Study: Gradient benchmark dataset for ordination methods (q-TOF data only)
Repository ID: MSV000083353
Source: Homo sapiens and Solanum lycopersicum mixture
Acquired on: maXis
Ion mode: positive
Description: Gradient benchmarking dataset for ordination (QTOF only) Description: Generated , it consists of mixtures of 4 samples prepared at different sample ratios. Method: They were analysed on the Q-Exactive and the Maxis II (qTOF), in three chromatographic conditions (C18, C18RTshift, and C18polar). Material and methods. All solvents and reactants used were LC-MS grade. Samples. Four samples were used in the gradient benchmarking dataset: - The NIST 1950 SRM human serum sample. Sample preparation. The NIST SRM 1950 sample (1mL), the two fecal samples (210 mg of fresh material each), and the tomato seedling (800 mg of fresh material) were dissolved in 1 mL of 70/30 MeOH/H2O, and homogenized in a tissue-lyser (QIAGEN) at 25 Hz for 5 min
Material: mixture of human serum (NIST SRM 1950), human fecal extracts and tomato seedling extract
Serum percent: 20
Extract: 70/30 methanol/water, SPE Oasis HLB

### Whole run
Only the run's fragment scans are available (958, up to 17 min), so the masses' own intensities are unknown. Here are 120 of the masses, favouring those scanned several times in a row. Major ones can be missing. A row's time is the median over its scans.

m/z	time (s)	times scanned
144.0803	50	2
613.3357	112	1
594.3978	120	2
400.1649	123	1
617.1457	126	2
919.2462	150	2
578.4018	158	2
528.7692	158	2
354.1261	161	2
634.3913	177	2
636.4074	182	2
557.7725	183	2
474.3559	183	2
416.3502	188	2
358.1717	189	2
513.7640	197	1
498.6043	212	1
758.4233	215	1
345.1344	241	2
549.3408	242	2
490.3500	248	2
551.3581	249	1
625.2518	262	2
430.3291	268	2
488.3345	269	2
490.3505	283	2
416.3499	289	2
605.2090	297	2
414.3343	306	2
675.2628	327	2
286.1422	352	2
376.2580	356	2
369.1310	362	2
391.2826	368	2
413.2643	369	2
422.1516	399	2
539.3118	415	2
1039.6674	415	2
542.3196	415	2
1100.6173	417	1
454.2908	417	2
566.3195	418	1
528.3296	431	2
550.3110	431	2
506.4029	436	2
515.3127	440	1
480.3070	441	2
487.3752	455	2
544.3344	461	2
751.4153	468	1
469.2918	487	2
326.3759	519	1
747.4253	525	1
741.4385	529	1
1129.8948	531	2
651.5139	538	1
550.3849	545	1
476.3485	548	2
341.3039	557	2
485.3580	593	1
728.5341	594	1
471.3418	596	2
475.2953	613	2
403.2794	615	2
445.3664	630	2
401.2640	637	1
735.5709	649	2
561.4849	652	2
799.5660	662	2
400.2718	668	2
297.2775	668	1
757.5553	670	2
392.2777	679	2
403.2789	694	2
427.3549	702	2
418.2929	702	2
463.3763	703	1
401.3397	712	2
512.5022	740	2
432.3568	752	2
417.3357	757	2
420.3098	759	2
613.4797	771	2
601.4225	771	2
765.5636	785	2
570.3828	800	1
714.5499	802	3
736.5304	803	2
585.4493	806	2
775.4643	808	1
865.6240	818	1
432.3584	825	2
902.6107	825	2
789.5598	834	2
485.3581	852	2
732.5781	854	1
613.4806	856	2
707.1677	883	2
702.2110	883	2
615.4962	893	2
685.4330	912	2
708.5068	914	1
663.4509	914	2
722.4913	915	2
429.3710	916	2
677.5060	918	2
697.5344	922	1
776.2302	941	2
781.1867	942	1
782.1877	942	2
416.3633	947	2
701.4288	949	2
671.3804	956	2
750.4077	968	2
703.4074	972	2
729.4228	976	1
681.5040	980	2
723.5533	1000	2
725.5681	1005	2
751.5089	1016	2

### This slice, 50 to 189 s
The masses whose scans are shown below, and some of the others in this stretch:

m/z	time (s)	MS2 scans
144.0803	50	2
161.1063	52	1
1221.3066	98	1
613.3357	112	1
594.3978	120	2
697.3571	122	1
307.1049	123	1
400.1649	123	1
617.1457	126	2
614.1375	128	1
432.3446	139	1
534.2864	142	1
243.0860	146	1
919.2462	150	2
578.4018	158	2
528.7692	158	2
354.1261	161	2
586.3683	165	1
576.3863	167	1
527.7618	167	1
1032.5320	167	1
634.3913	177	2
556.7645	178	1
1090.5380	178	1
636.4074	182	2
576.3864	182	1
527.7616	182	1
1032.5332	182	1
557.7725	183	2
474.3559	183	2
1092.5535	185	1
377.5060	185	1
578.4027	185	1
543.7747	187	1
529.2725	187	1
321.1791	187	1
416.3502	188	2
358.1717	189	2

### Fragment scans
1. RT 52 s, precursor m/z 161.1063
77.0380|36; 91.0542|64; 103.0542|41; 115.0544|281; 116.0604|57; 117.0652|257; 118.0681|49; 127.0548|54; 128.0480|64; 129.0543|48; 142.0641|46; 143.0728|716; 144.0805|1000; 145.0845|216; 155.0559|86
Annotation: [M+H]+ of C10H12N2, probably Tryptamine, NCCc1c[nH]c2ccccc12.
Structure candidates for C10H12N2 [M+H]+, most likely first: Tryptamine, NCCc1c[nH]c2ccccc12 83%; none of these 17%

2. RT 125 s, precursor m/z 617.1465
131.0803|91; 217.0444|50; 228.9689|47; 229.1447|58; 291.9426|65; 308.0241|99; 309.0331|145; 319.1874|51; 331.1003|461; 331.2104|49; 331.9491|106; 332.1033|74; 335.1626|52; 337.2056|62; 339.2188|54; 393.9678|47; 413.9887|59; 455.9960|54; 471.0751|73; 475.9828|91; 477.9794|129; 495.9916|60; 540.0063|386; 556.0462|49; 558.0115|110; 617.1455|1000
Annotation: Tentatively kaempferol-3-O-rutinoside, CC1OC(OCC2OC(Oc3c(-c4ccc(O)cc4)oc4cc(O)cc(O)c4c3=O)C(O)C(O)C2O)C(O)C(O)C1O or a related isomer (C27H30O15, [M+Na]+).

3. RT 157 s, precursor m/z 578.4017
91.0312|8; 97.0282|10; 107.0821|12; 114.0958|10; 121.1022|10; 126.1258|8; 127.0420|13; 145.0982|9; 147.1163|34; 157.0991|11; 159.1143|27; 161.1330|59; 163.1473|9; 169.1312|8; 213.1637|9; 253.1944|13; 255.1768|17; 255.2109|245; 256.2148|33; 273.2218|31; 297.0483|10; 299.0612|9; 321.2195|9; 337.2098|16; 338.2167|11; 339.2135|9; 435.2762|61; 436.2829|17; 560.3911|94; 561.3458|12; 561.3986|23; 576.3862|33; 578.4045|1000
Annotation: Tentatively CC1CCC2(NC1)OC1CC3C4CCC5CC(OC6OC(CO)C(O)C(O)C6O)CCC5(C)C4CCC3(C)C1C2C or a related isomer (C33H55NO7, [M+H]+).

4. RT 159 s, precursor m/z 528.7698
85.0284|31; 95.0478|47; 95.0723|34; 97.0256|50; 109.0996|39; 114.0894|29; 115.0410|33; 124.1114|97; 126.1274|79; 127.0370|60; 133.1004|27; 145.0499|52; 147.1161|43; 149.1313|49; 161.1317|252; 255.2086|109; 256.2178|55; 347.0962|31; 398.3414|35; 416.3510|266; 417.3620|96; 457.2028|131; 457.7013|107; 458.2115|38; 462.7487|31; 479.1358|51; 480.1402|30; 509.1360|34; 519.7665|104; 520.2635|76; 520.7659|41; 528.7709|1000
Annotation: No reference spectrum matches. No confident formula. Low-mass fragments fit 161.1317 C12H17+, 149.1313 C11H17+, 147.1161 C11H15+, 126.1274 C8H16N+, 124.1114 C8H14N+.

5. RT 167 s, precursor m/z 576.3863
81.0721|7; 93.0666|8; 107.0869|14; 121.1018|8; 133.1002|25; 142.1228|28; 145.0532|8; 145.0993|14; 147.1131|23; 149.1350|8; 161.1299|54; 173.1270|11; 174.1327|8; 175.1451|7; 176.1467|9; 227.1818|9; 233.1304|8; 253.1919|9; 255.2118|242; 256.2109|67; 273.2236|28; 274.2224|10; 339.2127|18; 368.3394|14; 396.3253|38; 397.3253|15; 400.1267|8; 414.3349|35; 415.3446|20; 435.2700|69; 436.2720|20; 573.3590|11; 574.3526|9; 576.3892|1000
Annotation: Ion formula C33H54NO7+; adduct and structure open. This scan alone may not settle the call.

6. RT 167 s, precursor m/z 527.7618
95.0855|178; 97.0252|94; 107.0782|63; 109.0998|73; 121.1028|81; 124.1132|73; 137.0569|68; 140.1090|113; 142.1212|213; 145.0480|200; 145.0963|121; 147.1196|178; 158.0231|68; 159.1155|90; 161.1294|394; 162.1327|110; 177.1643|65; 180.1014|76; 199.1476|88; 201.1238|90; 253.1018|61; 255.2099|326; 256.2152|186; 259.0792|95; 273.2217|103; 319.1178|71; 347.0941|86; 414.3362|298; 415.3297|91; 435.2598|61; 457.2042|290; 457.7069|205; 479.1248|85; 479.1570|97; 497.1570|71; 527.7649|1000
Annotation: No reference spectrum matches. No confident formula. Low-mass fragments fit 159.1155 C12H15+, 145.0963 C6H13N2O2+, 95.0855 C7H11+.

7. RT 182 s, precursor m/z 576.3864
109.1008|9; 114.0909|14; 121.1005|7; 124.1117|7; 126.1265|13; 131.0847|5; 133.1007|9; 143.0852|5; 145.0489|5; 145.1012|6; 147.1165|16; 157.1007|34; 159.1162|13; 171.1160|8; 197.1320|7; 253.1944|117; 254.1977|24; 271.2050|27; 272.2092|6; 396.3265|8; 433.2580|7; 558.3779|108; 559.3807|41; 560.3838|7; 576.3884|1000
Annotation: Tentatively 3beta-{O-glucopyranosyloxy}-22alphaN-spirosol-5-ene, CC1CCC2(NC1)OC1CC3C4CC=C5CC(OC6OC(CO)C(O)C(O)C6O)CCC5(C)C4CCC3(C)C1C2C or a related isomer (C33H53NO7, [M+H]+).

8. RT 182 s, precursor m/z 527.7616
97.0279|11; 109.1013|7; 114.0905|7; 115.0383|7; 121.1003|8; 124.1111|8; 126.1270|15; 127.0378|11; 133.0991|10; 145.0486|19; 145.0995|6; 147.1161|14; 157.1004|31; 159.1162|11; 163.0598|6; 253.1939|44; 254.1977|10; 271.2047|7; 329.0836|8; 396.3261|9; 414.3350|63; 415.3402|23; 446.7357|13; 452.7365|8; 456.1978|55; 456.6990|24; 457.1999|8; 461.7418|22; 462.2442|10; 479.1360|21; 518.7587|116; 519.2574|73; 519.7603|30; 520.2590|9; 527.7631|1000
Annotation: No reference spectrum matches. No confident formula. Low-mass fragments fit 159.1162 C12H15+, 157.1004 C12H13+, 147.1161 C11H15+, 126.1270 C8H16N+, 124.1111 C8H14N+.

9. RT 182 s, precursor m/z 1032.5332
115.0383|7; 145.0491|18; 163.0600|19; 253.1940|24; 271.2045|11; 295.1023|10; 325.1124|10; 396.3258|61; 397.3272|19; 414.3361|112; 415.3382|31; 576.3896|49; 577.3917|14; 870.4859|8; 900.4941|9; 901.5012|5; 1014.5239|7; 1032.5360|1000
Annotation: Likely formula C50H81NO21 ([M+H]+, ion C50H82NO21+). Likely class: Steroids and steroid derivatives.
Structure candidates for C50H81NO21 [M+H]+, most likely first: Dehydrotomatine, CC1CCC2(NC1)OC1CC3C4CC=C5CC(OC6OC(CO)C(OC7OC(CO)C(O)C(OC8OCC(O)C(O)C8O)C7OC7OC(CO)C(O)C(O)C7O)C(O)C6O)CCC5(C)C4CCC3(C)C1C2C 29%; CC1CCC2(C)C(=NC1)OC1CC3C4CCC5CC(OC6OC(CO)C(OC7OC(CO)C(O)C(OC8OCC(O)C(O)C8O)C7OC7OC(CO)C(O)C(O)C7O)C(O)C6O)CCC5(C)C4CCC3(C)C12 9%; CC1CC(O)C2C(C)C3C(CC4C5CC=C6CC(OC7OC(CO)C(OC8OC(CO)C(O)C(OC9OCC(O)C(O)C9O)C8OC8OC(CO)C(O)C(O)C8O)C(O)C7O)CCC6(C)C5CCC43C)N2C1 6%; none of these 56%

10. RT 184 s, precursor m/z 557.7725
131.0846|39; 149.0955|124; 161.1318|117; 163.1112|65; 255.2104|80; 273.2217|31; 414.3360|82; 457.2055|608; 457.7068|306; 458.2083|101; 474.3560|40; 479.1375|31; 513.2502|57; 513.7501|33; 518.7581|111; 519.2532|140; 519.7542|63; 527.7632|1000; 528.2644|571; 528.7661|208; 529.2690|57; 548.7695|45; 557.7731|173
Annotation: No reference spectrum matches. No confident formula. Mass differences fit CH2O to 527.7632. Low-mass fragments fit 161.1318 C12H17+.

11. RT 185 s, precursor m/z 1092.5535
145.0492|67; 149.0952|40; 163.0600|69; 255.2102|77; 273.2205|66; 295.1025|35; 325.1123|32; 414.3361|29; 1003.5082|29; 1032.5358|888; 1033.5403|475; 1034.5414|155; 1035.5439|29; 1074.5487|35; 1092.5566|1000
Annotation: Ion formula probably C52H86NO23+.
Structure candidates for C52H85NO23 [M+H]+, most likely first: CC(=O)OC1CC(C)CNC12OC1CC3C4CCC5CC(OC6OC(CO)C(OC7OC(CO)C(O)C(OC8OCC(O)C(O)C8O)C7OC7OC(CO)C(O)C(O)C7O)C(O)C6O)CCC5(C)C4CCC3(C)C1C2C 40%; none of these 60%

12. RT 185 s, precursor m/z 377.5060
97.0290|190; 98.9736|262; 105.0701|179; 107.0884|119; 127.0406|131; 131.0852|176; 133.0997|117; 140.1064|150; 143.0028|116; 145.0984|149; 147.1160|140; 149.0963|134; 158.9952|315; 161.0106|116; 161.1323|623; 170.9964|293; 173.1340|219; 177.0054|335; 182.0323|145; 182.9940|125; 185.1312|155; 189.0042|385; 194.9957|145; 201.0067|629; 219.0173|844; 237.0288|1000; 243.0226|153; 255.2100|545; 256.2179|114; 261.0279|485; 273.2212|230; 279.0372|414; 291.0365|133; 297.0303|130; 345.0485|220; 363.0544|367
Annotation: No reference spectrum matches. No confident formula. Low-mass fragments fit 161.1323 C12H17+, 149.0963 C10H13O+, 147.1160 C11H15+, 131.0852 C10H11+, 105.0701 C8H9+.

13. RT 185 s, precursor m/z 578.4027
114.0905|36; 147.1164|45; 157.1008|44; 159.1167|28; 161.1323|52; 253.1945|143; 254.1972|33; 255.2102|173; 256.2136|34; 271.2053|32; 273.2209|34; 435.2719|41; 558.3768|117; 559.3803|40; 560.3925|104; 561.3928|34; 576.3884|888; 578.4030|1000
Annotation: Ion formula C33H56NO7+; adduct and structure open.

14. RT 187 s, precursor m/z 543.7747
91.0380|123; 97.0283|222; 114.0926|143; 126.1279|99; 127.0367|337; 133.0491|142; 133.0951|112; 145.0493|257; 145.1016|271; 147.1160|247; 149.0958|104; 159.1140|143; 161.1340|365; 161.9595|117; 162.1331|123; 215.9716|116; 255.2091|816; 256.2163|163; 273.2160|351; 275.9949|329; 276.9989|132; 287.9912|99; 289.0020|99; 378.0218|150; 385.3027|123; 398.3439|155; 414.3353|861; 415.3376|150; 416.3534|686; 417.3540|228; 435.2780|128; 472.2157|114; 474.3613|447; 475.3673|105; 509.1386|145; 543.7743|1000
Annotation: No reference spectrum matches. No confident formula. Low-mass fragments fit 149.0958 C10H13O+, 147.1160 C11H15+, 145.1016 C11H13+, 97.0283 C5H5O2+, 91.0380 C3H7O3+.

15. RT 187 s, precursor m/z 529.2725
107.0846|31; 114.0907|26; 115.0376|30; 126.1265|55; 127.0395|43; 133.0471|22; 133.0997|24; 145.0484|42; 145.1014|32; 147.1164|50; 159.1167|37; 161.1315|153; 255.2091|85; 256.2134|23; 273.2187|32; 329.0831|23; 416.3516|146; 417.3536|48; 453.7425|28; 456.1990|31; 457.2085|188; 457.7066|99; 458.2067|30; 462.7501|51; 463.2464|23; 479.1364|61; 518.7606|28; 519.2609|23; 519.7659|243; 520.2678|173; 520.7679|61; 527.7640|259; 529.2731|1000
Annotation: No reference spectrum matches. No confident formula. Low-mass fragments fit 161.1315 C12H17+, 159.1167 C12H15+, 147.1164 C11H15+, 127.0395 C6H7O3+, 126.1265 C8H16N+.

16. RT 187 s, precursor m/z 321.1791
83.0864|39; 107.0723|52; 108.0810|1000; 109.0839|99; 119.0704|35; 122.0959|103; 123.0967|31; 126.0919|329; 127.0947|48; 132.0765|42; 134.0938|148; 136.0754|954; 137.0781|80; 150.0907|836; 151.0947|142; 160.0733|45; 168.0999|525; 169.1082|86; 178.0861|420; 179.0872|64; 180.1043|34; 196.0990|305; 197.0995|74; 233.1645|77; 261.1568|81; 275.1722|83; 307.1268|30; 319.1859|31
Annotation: Likely formula C17H24N2O4 ([M+H]+, ion C17H25N2O4+).

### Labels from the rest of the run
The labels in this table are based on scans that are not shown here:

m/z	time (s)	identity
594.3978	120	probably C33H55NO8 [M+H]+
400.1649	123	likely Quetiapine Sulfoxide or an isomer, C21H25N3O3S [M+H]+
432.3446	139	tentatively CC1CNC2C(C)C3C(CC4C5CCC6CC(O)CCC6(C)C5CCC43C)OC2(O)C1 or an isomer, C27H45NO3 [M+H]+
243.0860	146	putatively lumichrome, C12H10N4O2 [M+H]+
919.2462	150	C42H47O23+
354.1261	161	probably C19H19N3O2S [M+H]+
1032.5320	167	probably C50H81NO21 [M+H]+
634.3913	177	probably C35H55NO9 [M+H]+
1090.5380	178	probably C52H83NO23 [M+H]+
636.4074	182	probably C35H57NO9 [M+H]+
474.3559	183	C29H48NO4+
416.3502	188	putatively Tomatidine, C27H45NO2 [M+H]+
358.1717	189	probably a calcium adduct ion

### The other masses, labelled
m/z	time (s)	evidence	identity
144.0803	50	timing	probably [M+H-NH3]+ of the molecule that gives 161.1063 (likely Tryptamine)
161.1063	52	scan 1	likely Tryptamine, C10H12N2 [M+H]+
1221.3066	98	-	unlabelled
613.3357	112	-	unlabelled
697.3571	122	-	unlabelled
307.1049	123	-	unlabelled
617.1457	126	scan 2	tentatively kaempferol-3-O-rutinoside or an isomer, C27H30O15 [M+Na]+
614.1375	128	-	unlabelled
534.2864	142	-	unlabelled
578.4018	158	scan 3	tentatively CC1CCC2(NC1)OC1CC3C4CCC5CC(OC6OC(CO)C(O)C(O)C6O)CCC5(C)C4CCC3(C)C1C2C or an isomer, C33H55NO7 [M+H]+
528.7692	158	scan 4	unlabelled
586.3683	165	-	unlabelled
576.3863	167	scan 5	probably C33H54NO7+
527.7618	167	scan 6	unlabelled
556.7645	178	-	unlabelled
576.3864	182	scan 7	tentatively 3beta-{O-glucopyranosyloxy}-22alphaN-spirosol-5-ene or an isomer, C33H53NO7 [M+H]+
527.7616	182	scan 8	unlabelled
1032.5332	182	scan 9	probably C50H81NO21 [M+H]+
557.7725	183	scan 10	unlabelled
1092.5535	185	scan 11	tentatively C52H86NO23+
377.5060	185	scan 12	unlabelled
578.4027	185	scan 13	probably C33H56NO7+
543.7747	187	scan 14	unlabelled
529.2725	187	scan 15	unlabelled
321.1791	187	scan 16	probably C17H24N2O4 [M+H]+

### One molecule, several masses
- At 52 s, 2 masses probably come from one molecule, likely Tryptamine (C10H12N2): 161.1063 [M+H]+ and 144.0803 [M+H-NH3]+.